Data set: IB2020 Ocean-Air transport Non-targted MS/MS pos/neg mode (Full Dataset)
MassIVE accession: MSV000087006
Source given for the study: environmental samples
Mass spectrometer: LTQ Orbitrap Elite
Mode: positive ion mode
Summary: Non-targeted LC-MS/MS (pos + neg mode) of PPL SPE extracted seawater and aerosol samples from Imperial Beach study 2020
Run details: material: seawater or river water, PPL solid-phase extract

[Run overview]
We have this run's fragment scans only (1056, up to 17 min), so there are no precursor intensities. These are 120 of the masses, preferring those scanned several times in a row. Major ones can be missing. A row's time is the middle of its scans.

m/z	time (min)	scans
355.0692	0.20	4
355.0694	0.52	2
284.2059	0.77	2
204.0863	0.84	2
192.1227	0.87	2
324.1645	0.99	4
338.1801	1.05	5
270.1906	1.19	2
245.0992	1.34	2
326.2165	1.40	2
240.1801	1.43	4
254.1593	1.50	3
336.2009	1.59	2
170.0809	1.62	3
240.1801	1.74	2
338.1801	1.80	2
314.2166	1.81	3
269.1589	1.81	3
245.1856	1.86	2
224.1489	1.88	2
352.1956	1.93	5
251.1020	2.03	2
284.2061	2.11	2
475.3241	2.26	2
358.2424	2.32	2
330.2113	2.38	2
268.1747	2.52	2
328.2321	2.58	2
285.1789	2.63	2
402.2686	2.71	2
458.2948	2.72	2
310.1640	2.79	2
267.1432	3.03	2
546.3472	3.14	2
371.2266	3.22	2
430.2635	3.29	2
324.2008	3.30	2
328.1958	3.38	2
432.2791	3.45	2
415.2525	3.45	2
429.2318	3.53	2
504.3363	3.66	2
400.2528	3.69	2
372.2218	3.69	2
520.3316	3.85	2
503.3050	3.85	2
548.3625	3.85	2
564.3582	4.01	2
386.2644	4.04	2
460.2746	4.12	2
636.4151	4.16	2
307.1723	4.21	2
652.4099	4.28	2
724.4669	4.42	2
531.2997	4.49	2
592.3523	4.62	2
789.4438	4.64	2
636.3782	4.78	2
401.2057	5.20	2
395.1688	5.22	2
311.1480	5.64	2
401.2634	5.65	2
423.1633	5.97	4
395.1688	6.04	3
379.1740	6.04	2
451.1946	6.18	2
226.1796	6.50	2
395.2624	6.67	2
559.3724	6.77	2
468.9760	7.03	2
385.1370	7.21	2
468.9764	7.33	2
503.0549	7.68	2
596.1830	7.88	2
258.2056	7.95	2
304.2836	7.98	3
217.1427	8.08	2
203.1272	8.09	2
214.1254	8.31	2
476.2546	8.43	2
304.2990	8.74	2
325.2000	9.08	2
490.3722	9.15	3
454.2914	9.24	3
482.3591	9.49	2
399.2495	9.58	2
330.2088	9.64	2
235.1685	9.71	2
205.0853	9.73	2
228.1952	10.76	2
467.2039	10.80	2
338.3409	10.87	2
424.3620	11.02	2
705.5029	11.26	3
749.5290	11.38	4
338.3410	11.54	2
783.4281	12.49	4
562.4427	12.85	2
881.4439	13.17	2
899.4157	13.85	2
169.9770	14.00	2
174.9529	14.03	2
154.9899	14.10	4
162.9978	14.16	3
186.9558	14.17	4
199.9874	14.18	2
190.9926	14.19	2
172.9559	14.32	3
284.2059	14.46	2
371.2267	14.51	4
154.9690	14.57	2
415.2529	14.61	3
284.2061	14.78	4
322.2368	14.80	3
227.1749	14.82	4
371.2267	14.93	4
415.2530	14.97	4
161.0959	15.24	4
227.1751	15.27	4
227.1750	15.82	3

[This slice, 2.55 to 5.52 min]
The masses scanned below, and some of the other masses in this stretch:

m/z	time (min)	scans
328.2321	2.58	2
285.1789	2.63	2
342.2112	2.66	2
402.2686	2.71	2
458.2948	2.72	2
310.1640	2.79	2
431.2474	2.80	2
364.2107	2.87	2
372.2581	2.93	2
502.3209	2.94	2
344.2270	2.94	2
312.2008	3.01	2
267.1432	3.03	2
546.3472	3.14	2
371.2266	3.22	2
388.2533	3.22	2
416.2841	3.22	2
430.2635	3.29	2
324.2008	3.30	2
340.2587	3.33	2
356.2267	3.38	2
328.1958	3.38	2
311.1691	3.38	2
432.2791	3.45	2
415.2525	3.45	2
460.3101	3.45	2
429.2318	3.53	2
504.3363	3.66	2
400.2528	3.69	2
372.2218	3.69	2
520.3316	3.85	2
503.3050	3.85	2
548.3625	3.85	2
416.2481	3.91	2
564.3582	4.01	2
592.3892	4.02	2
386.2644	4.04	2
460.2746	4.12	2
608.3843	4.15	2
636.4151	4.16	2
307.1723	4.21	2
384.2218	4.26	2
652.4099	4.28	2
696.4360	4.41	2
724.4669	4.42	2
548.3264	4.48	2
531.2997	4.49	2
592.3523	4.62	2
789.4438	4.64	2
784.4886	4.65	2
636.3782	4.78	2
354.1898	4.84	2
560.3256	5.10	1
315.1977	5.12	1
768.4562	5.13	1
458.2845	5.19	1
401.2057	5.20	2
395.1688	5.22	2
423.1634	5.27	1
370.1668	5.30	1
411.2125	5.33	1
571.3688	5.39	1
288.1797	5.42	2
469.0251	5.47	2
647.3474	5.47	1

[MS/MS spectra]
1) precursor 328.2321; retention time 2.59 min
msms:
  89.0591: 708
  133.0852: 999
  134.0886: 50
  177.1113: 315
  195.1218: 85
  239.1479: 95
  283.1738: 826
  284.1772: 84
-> Tentatively CCOCCOCCOCCOCCOCCOCCO (C14H30O7, [M+NH4]+). Confidence 0.63. Class: Organooxygen compounds.
Chance of each structure for C14H30O7 [M+NH4]+: 63% CCOCCOCCOCCOCCOCCOCCO; 37% not listed
Peak formulas, by exact mass: m/z 283.1738 C12H27O7+ loss of C2H7N; m/z 239.1479 C10H23O6+ loss of C4H11NO; m/z 195.1218 C8H19O5+; m/z 177.1113 C8H17O4+; m/z 133.0852 C6H13O3+; m/z 89.0591 C4H9O2+

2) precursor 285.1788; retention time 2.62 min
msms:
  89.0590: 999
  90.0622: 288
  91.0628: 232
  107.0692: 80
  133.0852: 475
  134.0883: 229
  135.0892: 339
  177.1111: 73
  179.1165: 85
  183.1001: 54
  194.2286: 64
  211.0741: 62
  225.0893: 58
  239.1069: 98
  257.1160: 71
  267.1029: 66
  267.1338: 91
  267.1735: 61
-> Low-mass fragments fit 133.0852 C6H13O3+, 107.0692 C4H11O3+, 89.0590 C4H9O2+.

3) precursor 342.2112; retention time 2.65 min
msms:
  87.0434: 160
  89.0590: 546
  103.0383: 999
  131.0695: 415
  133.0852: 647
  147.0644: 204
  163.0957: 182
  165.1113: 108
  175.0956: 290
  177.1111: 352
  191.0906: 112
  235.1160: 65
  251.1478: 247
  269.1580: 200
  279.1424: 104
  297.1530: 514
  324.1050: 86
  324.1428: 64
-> [M+NH4]+ of C14H28O8; a weak lead is CCOC(=O)COCCOCCOCCOCCOCCO or something close to it. Confidence 0.51.
Chance of each structure for C14H28O8 [M+NH4]+: 42% CCOC(=O)COCCOCCOCCOCCOCCO; 58% not listed
Peak formulas, by exact mass: m/z 297.1530 C12H25O8+ loss of C2H7N; m/z 279.1424 C12H23O7+; m/z 269.1580 C11H25O7+ loss of C3H7NO; m/z 251.1478 C11H23O6+ loss of C3H9NO2; m/z 177.1111 C8H17O4+; m/z 175.0956 C8H15O4+; m/z 165.1113 C7H17O4+; m/z 163.0957 C7H15O4+; m/z 147.0644 C6H11O4+; m/z 133.0852 C6H13O3+; m/z 131.0695 C6H11O3+; m/z 103.0383 C4H7O3+; m/z 89.0590 C4H9O2+; m/z 87.0434 C4H7O2+

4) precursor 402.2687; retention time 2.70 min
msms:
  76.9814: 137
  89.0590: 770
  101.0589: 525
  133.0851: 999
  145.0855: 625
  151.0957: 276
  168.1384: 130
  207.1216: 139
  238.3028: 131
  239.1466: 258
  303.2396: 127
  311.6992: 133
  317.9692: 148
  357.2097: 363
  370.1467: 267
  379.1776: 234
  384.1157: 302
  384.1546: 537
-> Best ion formula, uncertain: C17H40NO9+. Confidence 0.73.
Peak formulas, by exact mass: m/z 357.2097 C15H33O9+ loss of C2H7N; m/z 239.1466 C10H23O6+; m/z 207.1216 C9H19O5+; m/z 151.0957 C6H15O4+; m/z 145.0855 C7H13O3+; m/z 133.0851 C6H13O3+; m/z 101.0589 C5H9O2+; m/z 89.0590 C4H9O2+

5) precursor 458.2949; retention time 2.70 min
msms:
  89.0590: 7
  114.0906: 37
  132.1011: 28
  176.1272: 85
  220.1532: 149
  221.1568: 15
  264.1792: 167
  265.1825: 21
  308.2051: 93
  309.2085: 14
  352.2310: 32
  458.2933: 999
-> C20H44NO10+; most likely C20H43NO10 as [M+H]+. No structure assigned. Confidence 0.80.
Chance of each structure for C20H43NO10 [M+H]+: 26% OCCOCCOCCOCCNCCOCCOCCOCCOCCOCCO; 3% OCCOCCOCCOCCN(CCOCCOCCO)CCOCCOCCO (in silico); 3% OCCOCCOCCOCCN(CCOCCO)CCOCCOCCOCCO (in silico); 68% not listed
Peak formulas, by exact mass: m/z 458.2933 C20H44NO10+ precursor; m/z 352.2310 C16H34NO7+; m/z 308.2051 C14H30NO6+; m/z 264.1792 C12H26NO5+; m/z 220.1532 C10H22NO4+; m/z 176.1272 C8H18NO3+; m/z 132.1011 C6H14NO2+; m/z 114.0906 C6H12NO+; m/z 89.0590 C4H9O2+

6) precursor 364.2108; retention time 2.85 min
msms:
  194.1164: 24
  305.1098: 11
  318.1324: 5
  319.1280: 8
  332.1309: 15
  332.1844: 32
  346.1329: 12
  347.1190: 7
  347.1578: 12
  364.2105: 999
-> Best ion formula, uncertain: C20H30NO5+.

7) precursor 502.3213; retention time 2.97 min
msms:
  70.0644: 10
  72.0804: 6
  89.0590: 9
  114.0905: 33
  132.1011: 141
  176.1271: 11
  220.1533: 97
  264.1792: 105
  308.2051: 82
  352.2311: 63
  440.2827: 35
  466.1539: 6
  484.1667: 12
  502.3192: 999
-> C22H48NO11+; most likely C22H47NO11 as [M+H]+. No structure assigned. A better scan would help confirm this. Confidence 0.82.
Chance of each structure for C22H47NO11 [M+H]+: 13% OCCOCCOCCOCCN(CCOCCOCCO)CCOCCOCCOCCO (in silico); 4% OCCOCCOCCOCCOCCNCCOCCOCCOCCOCCOCCO; 83% not listed
Peak formulas, by exact mass: m/z 502.3192 C22H48NO11+ precursor; m/z 440.2827 C20H42NO9+ loss of C2H6O2; m/z 352.2311 C16H34NO7+; m/z 308.2051 C14H30NO6+; m/z 264.1792 C12H26NO5+; m/z 220.1533 C10H22NO4+; m/z 176.1271 C8H18NO3+; m/z 132.1011 C6H14NO2+; m/z 114.0905 C6H12NO+; m/z 89.0590 C4H9O2+; m/z 72.0804 C4H10N+; m/z 70.0644 C4H8N+

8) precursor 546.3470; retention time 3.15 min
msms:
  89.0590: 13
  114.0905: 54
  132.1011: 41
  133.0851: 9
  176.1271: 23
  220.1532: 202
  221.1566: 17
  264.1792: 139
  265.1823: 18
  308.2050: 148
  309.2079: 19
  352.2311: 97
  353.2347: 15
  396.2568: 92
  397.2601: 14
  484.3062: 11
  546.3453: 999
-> C24H52NO12+; most likely C24H51NO12 as [M+H]+. No structure assigned. Confidence 0.73.
Chance of each structure for C24H51NO12 [M+H]+: 10% OCCOCCOCCOCCOCCOCCNCCOCCOCCOCCOCCOCCO; 8% OCCOCCOCCOCCNCCOCCOCCOCCOCCOCCOCCOCCO; 5% OCCOCCOCCOCCOCCNCCOCCOCCOCCOCCOCCOCCO; 77% not listed
Peak formulas, by exact mass: m/z 546.3453 C24H52NO12+ precursor; m/z 396.2568 C18H38NO8+; m/z 352.2311 C16H34NO7+; m/z 308.2050 C14H30NO6+; m/z 264.1792 C12H26NO5+; m/z 220.1532 C10H22NO4+; m/z 176.1271 C8H18NO3+; m/z 133.0851 C6H13O3+; m/z 132.1011 C6H14NO2+; m/z 114.0905 C6H12NO+; m/z 89.0590 C4H9O2+

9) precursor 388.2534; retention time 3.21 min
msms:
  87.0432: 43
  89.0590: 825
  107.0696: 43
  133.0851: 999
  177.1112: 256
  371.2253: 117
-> Likely Octaethylene glycol, OCCOCCOCCOCCOCCOCCOCCOCCO (C16H34O9, [M+NH4]+). Confidence 0.89. Class: Organooxygen compounds.
Chance of each structure for C16H34O9 [M+NH4]+: 89% Octaethylene glycol, OCCOCCOCCOCCOCCOCCOCCOCCO; 11% not listed
Peak formulas, by exact mass: m/z 371.2253 C16H35O9+ loss of NH3; m/z 177.1112 C8H17O4+ (piece *CCOCCOCCOCCO); m/z 133.0851 C6H13O3+ (piece *CCOCCOCCO); m/z 107.0696 C4H11O3+ (piece *OCCOCCO); m/z 89.0590 C4H9O2+ (piece *CCOCCO); m/z 87.0432 C4H7O2+

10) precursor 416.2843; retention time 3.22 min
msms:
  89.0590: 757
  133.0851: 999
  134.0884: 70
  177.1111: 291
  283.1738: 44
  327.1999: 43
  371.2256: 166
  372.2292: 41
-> C18H42NO9+; most likely C18H38O9 as [M+NH4]+. No structure assigned. Confidence 0.84. Class: Organooxygen compounds.
Chance of each structure for C18H38O9 [M+NH4]+: 41% 3,6,9,12,15,18,21,24-octaoxahexacosan-1-ol, CCOCCOCCOCCOCCOCCOCCOCCOCCO; 59% not listed
Peak formulas, by exact mass: m/z 371.2256 C16H35O9+ loss of C2H7N; m/z 327.1999 C14H31O8+ loss of C4H11NO; m/z 283.1738 C12H27O7+; m/z 177.1111 C8H17O4+; m/z 133.0851 C6H13O3+; m/z 89.0590 C4H9O2+

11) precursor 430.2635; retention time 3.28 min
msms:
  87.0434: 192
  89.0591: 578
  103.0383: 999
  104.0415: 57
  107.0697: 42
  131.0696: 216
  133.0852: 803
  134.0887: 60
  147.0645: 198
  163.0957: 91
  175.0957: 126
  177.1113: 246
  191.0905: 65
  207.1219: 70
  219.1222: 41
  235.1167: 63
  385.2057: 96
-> Tentatively CCOC(=O)COCCOCCOCCOCCOCCOCCOCCO (C18H36O10, [M+NH4]+). Confidence 0.68. Class: Carboxylic acids and derivatives.
Chance of each structure for C18H36O10 [M+NH4]+: 68% CCOC(=O)COCCOCCOCCOCCOCCOCCOCCO; 5% COC(=O)CCOCCOCCOCCOCCOCCOCCOCCO; 27% not listed
Peak formulas, by exact mass: m/z 235.1167 C10H19O6+; m/z 219.1222 C10H19O5+; m/z 207.1219 C9H19O5+; m/z 191.0905 C8H15O5+; m/z 177.1113 C8H17O4+; m/z 175.0957 C8H15O4+; m/z 163.0957 C7H15O4+; m/z 147.0645 C6H11O4+; m/z 133.0852 C6H13O3+; m/z 131.0696 C6H11O3+; m/z 107.0697 C4H11O3+; m/z 103.0383 C4H7O3+; m/z 89.0591 C4H9O2+; m/z 87.0434 C4H7O2+

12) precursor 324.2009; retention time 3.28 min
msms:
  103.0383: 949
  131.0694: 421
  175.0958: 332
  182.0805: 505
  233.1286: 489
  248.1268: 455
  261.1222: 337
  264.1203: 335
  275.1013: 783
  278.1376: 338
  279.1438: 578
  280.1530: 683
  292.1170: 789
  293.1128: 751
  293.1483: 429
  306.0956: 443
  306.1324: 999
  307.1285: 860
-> Low-mass fragments fit 131.0694 C6H11O3+, 103.0383 C4H7O3+.

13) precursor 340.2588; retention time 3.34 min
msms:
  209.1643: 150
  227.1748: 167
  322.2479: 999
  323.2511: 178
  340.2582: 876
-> Composition C18H34N3O3+; not identified further.

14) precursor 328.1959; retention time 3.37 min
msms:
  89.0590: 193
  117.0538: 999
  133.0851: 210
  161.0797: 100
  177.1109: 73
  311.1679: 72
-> Likely COC(=O)COCCOCCOCCOCCOCCO (C13H26O8, [M+NH4]+). Confidence 0.73. Class: Carboxylic acids and derivatives.
Chance of each structure for C13H26O8 [M+NH4]+: 73% COC(=O)COCCOCCOCCOCCOCCO; 27% not listed
Peak formulas, by exact mass: m/z 311.1679 C13H27O8+ loss of NH3; m/z 177.1109 C8H17O4+ (piece *CCOCCOCCOCCO); m/z 161.0797 C7H13O4+; m/z 133.0851 C6H13O3+ (piece *CCOCCOCCO); m/z 117.0538 C5H9O3+; m/z 89.0590 C4H9O2+ (piece *CCOCCO)

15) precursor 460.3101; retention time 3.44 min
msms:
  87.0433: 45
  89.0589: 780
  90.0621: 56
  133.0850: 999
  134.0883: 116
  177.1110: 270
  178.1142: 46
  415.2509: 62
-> Tentatively PEG-10EO, CCOCCOCCOCCOCCOCCOCCOCCOCCOCCO (C20H42O10, [M+NH4]+). Confidence 0.55. Class: Organooxygen compounds.
Chance of each structure for C20H42O10 [M+NH4]+: 55% PEG-10EO, CCOCCOCCOCCOCCOCCOCCOCCOCCOCCO; 45% not listed
Peak formulas, by exact mass: m/z 415.2509 C18H39O10+ loss of C2H7N; m/z 177.1110 C8H17O4+; m/z 133.0850 C6H13O3+; m/z 89.0589 C4H9O2+; m/z 87.0433 C4H7O2+

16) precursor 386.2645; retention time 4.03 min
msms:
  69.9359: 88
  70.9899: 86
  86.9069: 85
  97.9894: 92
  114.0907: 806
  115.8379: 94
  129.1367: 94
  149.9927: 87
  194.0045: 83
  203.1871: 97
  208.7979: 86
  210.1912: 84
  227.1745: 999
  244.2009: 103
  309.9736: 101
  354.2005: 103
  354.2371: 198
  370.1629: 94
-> C19H36N3O5+; most likely C19H35N3O5 as [M+H]+. No structure assigned. Confidence 0.92. Class: Fatty Acyls. A better scan would help confirm this.
Peak formulas, by exact mass: m/z 354.2371 C18H32N3O4+ loss of CH4O; m/z 244.2009 C12H26N3O2+; m/z 227.1745 C12H23N2O2+; m/z 114.0907 C6H12NO+

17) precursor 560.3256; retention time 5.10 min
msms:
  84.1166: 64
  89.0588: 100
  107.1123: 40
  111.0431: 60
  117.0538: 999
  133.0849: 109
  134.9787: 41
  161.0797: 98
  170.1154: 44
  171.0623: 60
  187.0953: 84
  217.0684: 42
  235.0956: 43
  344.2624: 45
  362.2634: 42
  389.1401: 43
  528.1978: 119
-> C24H50NO13+; most likely C24H46O13 as [M+NH4]+. No structure assigned. A better scan would help confirm this. Confidence 0.92.
Chance of each structure for C24H46O13 [M+NH4]+: 9% CCOC(=O)CCOCCOCCOCCOCCOCCOCCOCCOCCOCC(=O)OC; 4% COC(=O)CCCOCCOCCOCCOCCOCCOCCOCCOCCOCC(=O)OC (in silico); 3% COC(=O)COCCOCCOCCOCCOCCOCCOCCOCCOCCOCC(C)=O (in silico); 84% not listed
Peak formulas, by exact mass: m/z 235.0956 C13H15O4+; m/z 217.0684 C9H13O6+; m/z 187.0953 C9H15O4+; m/z 161.0797 C7H13O4+; m/z 133.0849 C6H13O3+; m/z 117.0538 C5H9O3+; m/z 111.0431 C6H7O2+; m/z 89.0588 C4H9O2+

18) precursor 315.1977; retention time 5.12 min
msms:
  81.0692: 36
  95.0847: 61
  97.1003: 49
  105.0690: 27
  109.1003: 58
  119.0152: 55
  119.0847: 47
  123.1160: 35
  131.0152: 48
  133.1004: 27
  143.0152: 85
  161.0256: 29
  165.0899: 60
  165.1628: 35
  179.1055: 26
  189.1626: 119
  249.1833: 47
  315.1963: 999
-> Ranked ion formulas (unconfirmed): C17H31O3S+, score 0.62. If C17H31O3S+: peaks explained: 249.1833 C16H25O2+, 189.1626 C14H21+, 179.1055 C11H15O2+, 165.1628 C12H21+, 165.0899 C10H13O2+, 161.0256 C6H9O3S+, 143.0152 C6H7O2S+, 133.1004 C10H13+, 131.0152 C5H7O2S+, 123.1160 C9H15+, 119.0847 C9H11+, 119.0152 C4H7O2S+, 109.1003 C8H13+, 105.0690 C8H9+, 97.1003 C7H13+, 95.0847 C7H11+, 81.0692 C6H9+.

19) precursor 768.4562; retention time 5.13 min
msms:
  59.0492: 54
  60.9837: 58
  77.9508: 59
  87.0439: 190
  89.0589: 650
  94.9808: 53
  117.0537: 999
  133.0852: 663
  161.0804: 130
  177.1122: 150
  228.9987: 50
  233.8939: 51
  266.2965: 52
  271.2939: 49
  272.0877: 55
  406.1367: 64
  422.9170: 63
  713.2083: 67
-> Tentatively COC(=O)COCCOCCOCCOCCOCCOCCOCCOCCOCCOCCOCCOCCOCCOCCOCCO (C33H66O18, [M+NH4]+). Confidence 0.50. Class: Carboxylic acids and derivatives.
Chance of each structure for C33H66O18 [M+NH4]+: 50% COC(=O)COCCOCCOCCOCCOCCOCCOCCOCCOCCOCCOCCOCCOCCOCCOCCO; 9% O=C(O)CCOCCOCCOCCOCCOCCOCCOCCOCCOCCOCCOCCOCCOCCOCCOCCO; 41% not listed
Peak formulas, by exact mass: m/z 161.0804 C7H13O4+; m/z 133.0852 C6H13O3+; m/z 117.0537 C5H9O3+; m/z 89.0589 C4H9O2+; m/z 87.0439 C4H7O2+; m/z 59.0492 C3H7O+

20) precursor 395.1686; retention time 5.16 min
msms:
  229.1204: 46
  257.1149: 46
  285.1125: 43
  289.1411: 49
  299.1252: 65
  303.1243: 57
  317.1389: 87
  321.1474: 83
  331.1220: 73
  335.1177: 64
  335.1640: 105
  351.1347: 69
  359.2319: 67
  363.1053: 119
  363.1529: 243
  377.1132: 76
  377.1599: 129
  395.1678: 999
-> Composition C20H27O8+; not identified further. A better scan would help confirm this.

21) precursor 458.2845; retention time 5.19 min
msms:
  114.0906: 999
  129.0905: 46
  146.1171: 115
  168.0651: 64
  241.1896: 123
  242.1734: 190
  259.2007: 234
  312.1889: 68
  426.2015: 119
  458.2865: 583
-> Low-mass fragments fit 146.1171 C7H16NO2+, 114.0906 C6H12NO+. Ranked ion formulas (unconfirmed): C22H40N3O7+, score 0.34.

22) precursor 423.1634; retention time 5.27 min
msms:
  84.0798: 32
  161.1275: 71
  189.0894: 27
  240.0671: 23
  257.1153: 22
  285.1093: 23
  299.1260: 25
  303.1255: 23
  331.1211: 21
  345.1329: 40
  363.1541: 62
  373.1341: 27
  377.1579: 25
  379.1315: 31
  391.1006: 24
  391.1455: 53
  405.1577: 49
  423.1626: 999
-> Low-mass fragments fit 161.1275 C7H17N2O2+, 84.0798 C5H10N+.

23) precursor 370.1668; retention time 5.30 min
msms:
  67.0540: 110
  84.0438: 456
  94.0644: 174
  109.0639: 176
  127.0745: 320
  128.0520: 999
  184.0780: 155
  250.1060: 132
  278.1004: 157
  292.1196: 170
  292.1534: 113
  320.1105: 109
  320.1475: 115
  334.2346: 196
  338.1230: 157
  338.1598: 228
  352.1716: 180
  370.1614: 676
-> Losses from the precursor: C6H6 to 292.1196. Low-mass fragments fit 127.0745 C7H11O2+, 109.0639 C7H9O+, 94.0644 C6H8N+, 84.0438 C4H6NO+, 67.0540 C5H7+.

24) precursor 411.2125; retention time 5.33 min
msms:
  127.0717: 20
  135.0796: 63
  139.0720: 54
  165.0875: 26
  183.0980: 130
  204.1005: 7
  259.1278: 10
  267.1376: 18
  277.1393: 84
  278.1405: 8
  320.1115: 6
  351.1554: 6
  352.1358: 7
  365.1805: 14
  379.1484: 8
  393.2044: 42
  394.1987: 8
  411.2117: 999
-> C21H27N6O3+; most likely C21H26N6O3 as [M+H]+. No structure assigned. Confidence 0.90. Class: Benzene and substituted derivatives.
Chance of each structure for C21H26N6O3 [M+H]+: 21% CC(C)(c1ccc(O)cc1)c1ccc(OCC(O)CNc2nc(N)nc(N)n2)cc1 (in silico); 79% not listed
Peak formulas, by exact mass: m/z 411.2117 C21H27N6O3+ precursor; m/z 277.1393 C12H17N6O2+; m/z 259.1278 C12H15N6O+; m/z 204.1005 C12H14NO2+; m/z 183.0980 C6H11N6O+; m/z 165.0875 C6H9N6+; m/z 135.0796 C9H11O+

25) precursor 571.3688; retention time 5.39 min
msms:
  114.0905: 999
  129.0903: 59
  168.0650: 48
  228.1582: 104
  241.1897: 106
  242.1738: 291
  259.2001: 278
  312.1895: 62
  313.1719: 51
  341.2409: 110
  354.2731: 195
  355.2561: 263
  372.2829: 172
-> Ranked ion formulas (unconfirmed): C28H51N4O8+, score 0.69. Top candidate: [M+H]+ of C28H50N4O8. If C28H51N4O8+: assigned product ions: 372.2829 C19H38N3O4+, 355.2561 C19H35N2O4+, 354.2731 C19H36N3O3+, 341.2409 C18H33N2O4+, 312.1895 C15H26N3O4+, 259.2001 C13H27N2O3+, 242.1738 C13H24NO3+, 241.1897 C13H25N2O2+, 228.1582 C12H22NO3+, 168.0650 C8H10NO3+, 129.0903 C7H13O2+, 114.0905 C6H12NO+.

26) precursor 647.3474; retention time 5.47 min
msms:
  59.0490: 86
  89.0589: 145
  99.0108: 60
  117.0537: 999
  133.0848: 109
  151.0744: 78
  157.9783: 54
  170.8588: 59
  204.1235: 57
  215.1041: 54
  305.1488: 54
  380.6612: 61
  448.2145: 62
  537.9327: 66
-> Tentatively O=C(O)CCOCCOCCOCCOCCOCCOCCOCCOCCOCCOCCOCCOCCC(=O)O (C28H54O16, [M+H]+). Confidence 0.60.
Chance of each structure for C28H54O16 [M+H]+: 60% O=C(O)CCOCCOCCOCCOCCOCCOCCOCCOCCOCCOCCOCCOCCC(=O)O; 40% not listed
Peak formulas, by exact mass: m/z 151.0744 C9H11O2+; m/z 133.0848 C6H13O3+; m/z 117.0537 C5H9O3+; m/z 89.0589 C4H9O2+; m/z 59.0490 C3H7O+

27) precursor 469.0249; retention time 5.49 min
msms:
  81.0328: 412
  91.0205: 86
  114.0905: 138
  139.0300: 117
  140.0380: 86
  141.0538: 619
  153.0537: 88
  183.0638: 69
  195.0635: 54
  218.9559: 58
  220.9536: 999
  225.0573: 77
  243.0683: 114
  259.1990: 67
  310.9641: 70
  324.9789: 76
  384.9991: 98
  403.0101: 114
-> Low-mass fragments fit 153.0537 C8H9O3+, 141.0538 C7H9O3+, 114.0905 C6H12NO+, 81.0328 C5H5O+.

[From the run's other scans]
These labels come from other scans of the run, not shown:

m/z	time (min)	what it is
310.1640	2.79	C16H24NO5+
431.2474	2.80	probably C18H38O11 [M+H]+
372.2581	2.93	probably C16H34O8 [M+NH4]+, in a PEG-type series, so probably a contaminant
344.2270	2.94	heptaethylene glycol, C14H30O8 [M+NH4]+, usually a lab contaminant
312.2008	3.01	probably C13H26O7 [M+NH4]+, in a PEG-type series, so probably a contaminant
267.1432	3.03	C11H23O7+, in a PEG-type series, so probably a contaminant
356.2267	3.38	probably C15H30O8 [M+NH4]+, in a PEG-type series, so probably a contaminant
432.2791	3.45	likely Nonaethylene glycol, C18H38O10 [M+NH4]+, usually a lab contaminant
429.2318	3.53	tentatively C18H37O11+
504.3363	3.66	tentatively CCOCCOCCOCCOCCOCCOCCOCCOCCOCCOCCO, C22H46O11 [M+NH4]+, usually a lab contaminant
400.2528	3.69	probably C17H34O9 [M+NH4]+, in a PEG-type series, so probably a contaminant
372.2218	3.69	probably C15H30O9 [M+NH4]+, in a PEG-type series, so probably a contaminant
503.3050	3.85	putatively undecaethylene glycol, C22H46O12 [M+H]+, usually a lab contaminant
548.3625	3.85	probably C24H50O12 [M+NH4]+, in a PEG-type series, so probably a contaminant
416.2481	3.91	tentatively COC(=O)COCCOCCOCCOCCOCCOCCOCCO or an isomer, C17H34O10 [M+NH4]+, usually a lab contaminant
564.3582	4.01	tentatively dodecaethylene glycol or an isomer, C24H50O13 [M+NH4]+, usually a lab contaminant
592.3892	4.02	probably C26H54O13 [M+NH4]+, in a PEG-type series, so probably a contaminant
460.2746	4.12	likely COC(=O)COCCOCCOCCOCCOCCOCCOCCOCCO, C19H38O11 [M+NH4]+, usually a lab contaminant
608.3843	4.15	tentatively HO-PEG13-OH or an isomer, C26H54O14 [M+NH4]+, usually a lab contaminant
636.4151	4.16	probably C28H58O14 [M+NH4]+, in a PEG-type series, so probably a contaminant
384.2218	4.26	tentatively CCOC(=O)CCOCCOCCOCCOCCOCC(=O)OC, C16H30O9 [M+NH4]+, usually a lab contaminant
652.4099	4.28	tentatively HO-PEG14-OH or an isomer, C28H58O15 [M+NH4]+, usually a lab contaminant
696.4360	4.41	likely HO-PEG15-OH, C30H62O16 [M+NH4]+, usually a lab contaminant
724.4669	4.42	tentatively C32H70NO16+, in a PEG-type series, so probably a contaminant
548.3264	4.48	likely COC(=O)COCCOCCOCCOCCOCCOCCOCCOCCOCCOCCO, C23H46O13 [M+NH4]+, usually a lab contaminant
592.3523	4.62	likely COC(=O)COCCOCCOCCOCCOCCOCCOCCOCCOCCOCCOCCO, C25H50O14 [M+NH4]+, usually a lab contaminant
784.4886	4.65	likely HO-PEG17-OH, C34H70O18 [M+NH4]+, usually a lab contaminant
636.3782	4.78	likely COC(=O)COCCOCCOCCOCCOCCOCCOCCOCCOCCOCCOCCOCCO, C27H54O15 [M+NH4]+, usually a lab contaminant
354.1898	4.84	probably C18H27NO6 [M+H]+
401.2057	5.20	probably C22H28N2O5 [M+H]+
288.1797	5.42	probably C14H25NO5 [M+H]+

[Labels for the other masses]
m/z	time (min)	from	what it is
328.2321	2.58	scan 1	tentatively CCOCCOCCOCCOCCOCCOCCO, C14H30O7 [M+NH4]+, usually a lab contaminant
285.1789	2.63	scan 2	unknown
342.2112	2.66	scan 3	tentatively CCOC(=O)COCCOCCOCCOCCOCCO or an isomer, C14H28O8 [M+NH4]+, usually a lab contaminant
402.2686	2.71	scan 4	tentatively C17H40NO9+
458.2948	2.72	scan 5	probably C20H43NO10 [M+H]+
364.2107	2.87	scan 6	tentatively C20H30NO5+
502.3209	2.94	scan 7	probably C22H47NO11 [M+H]+
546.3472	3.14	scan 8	probably C24H51NO12 [M+H]+
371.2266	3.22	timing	probably [M+H]+ of the molecule that gives 388.2533 (likely Octaethylene glycol), usually a lab contaminant
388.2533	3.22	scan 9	likely Octaethylene glycol, C16H34O9 [M+NH4]+, usually a lab contaminant
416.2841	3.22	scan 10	probably C18H38O9 [M+NH4]+, in a PEG-type series, so probably a contaminant
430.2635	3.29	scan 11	tentatively CCOC(=O)COCCOCCOCCOCCOCCOCCOCCO, C18H36O10 [M+NH4]+, usually a lab contaminant
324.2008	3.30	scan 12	unknown
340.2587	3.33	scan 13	probably C18H34N3O3+
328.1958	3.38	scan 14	likely COC(=O)COCCOCCOCCOCCOCCO, C13H26O8 [M+NH4]+, usually a lab contaminant
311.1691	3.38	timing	probably [M+H]+ of the molecule that gives 328.1958 (likely COC(=O)COCCOCCOCCOCCOCCO), usually a lab contaminant
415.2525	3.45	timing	probably [M+H]+ of the molecule that gives 432.2791 (likely Nonaethylene glycol), usually a lab contaminant
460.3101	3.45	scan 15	tentatively PEG-10EO, C20H42O10 [M+NH4]+, usually a lab contaminant
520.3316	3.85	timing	probably [M+NH4]+ of the molecule that gives 503.3050 (putatively undecaethylene glycol), usually a lab contaminant
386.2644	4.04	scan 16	probably C19H35N3O5 [M+H]+
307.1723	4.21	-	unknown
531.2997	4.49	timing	probably [M+H]+ of the molecule that gives 548.3264 (likely COC(=O)COCCOCCOCCOCCOCCOCCOCCOCCOCCOCCO), usually a lab contaminant
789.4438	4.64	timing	probably [M+Na]+ of the molecule that gives 784.4886 (likely HO-PEG17-OH), usually a lab contaminant
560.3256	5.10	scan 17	probably C24H46O13 [M+NH4]+
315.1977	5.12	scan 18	unknown
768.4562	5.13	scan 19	tentatively COC(=O)COCCOCCOCCOCCOCCOCCOCCOCCOCCOCCOCCOCCOCCOCCOCCO, C33H66O18 [M+NH4]+, usually a lab contaminant
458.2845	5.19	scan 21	unknown
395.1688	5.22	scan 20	probably C20H27O8+
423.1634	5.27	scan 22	unknown
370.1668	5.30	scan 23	unknown
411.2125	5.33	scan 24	probably C21H26N6O3 [M+H]+
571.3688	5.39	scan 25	unknown
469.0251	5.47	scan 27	unknown
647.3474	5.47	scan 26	tentatively O=C(O)CCOCCOCCOCCOCCOCCOCCOCCOCCOCCOCCOCCOCCC(=O)O, C28H54O16 [M+H]+, usually a lab contaminant

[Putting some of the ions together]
- At 3.22 min, 2 masses probably come from one molecule, likely Octaethylene glycol (C16H34O9), usually a lab contaminant: 388.2533 [M+NH4]+ and 371.2266 [M+H]+.
- At 3.38 min, 2 masses probably come from one molecule, likely COC(=O)COCCOCCOCCOCCOCCO (C13H26O8), usually a lab contaminant: 328.1958 [M+NH4]+ and 311.1691 [M+H]+.
- At 3.45 min, 2 masses probably come from one molecule, likely Nonaethylene glycol (C18H38O10), usually a lab contaminant: 432.2791 [M+NH4]+ and 415.2525 [M+H]+.
- At 3.85 min, 2 masses probably come from one molecule, putatively undecaethylene glycol (C22H46O12), usually a lab contaminant: 503.3050 [M+H]+ and 520.3316 [M+NH4]+.
- At 4.48 min, 2 masses probably come from one molecule, likely COC(=O)COCCOCCOCCOCCOCCOCCOCCOCCOCCOCCO (C23H46O13), usually a lab contaminant: 548.3264 [M+NH4]+ and 531.2997 [M+H]+.
- At 4.65 min, 2 masses probably come from one molecule, likely HO-PEG17-OH (C34H70O18), usually a lab contaminant: 784.4886 [M+NH4]+ and 789.4438 [M+Na]+.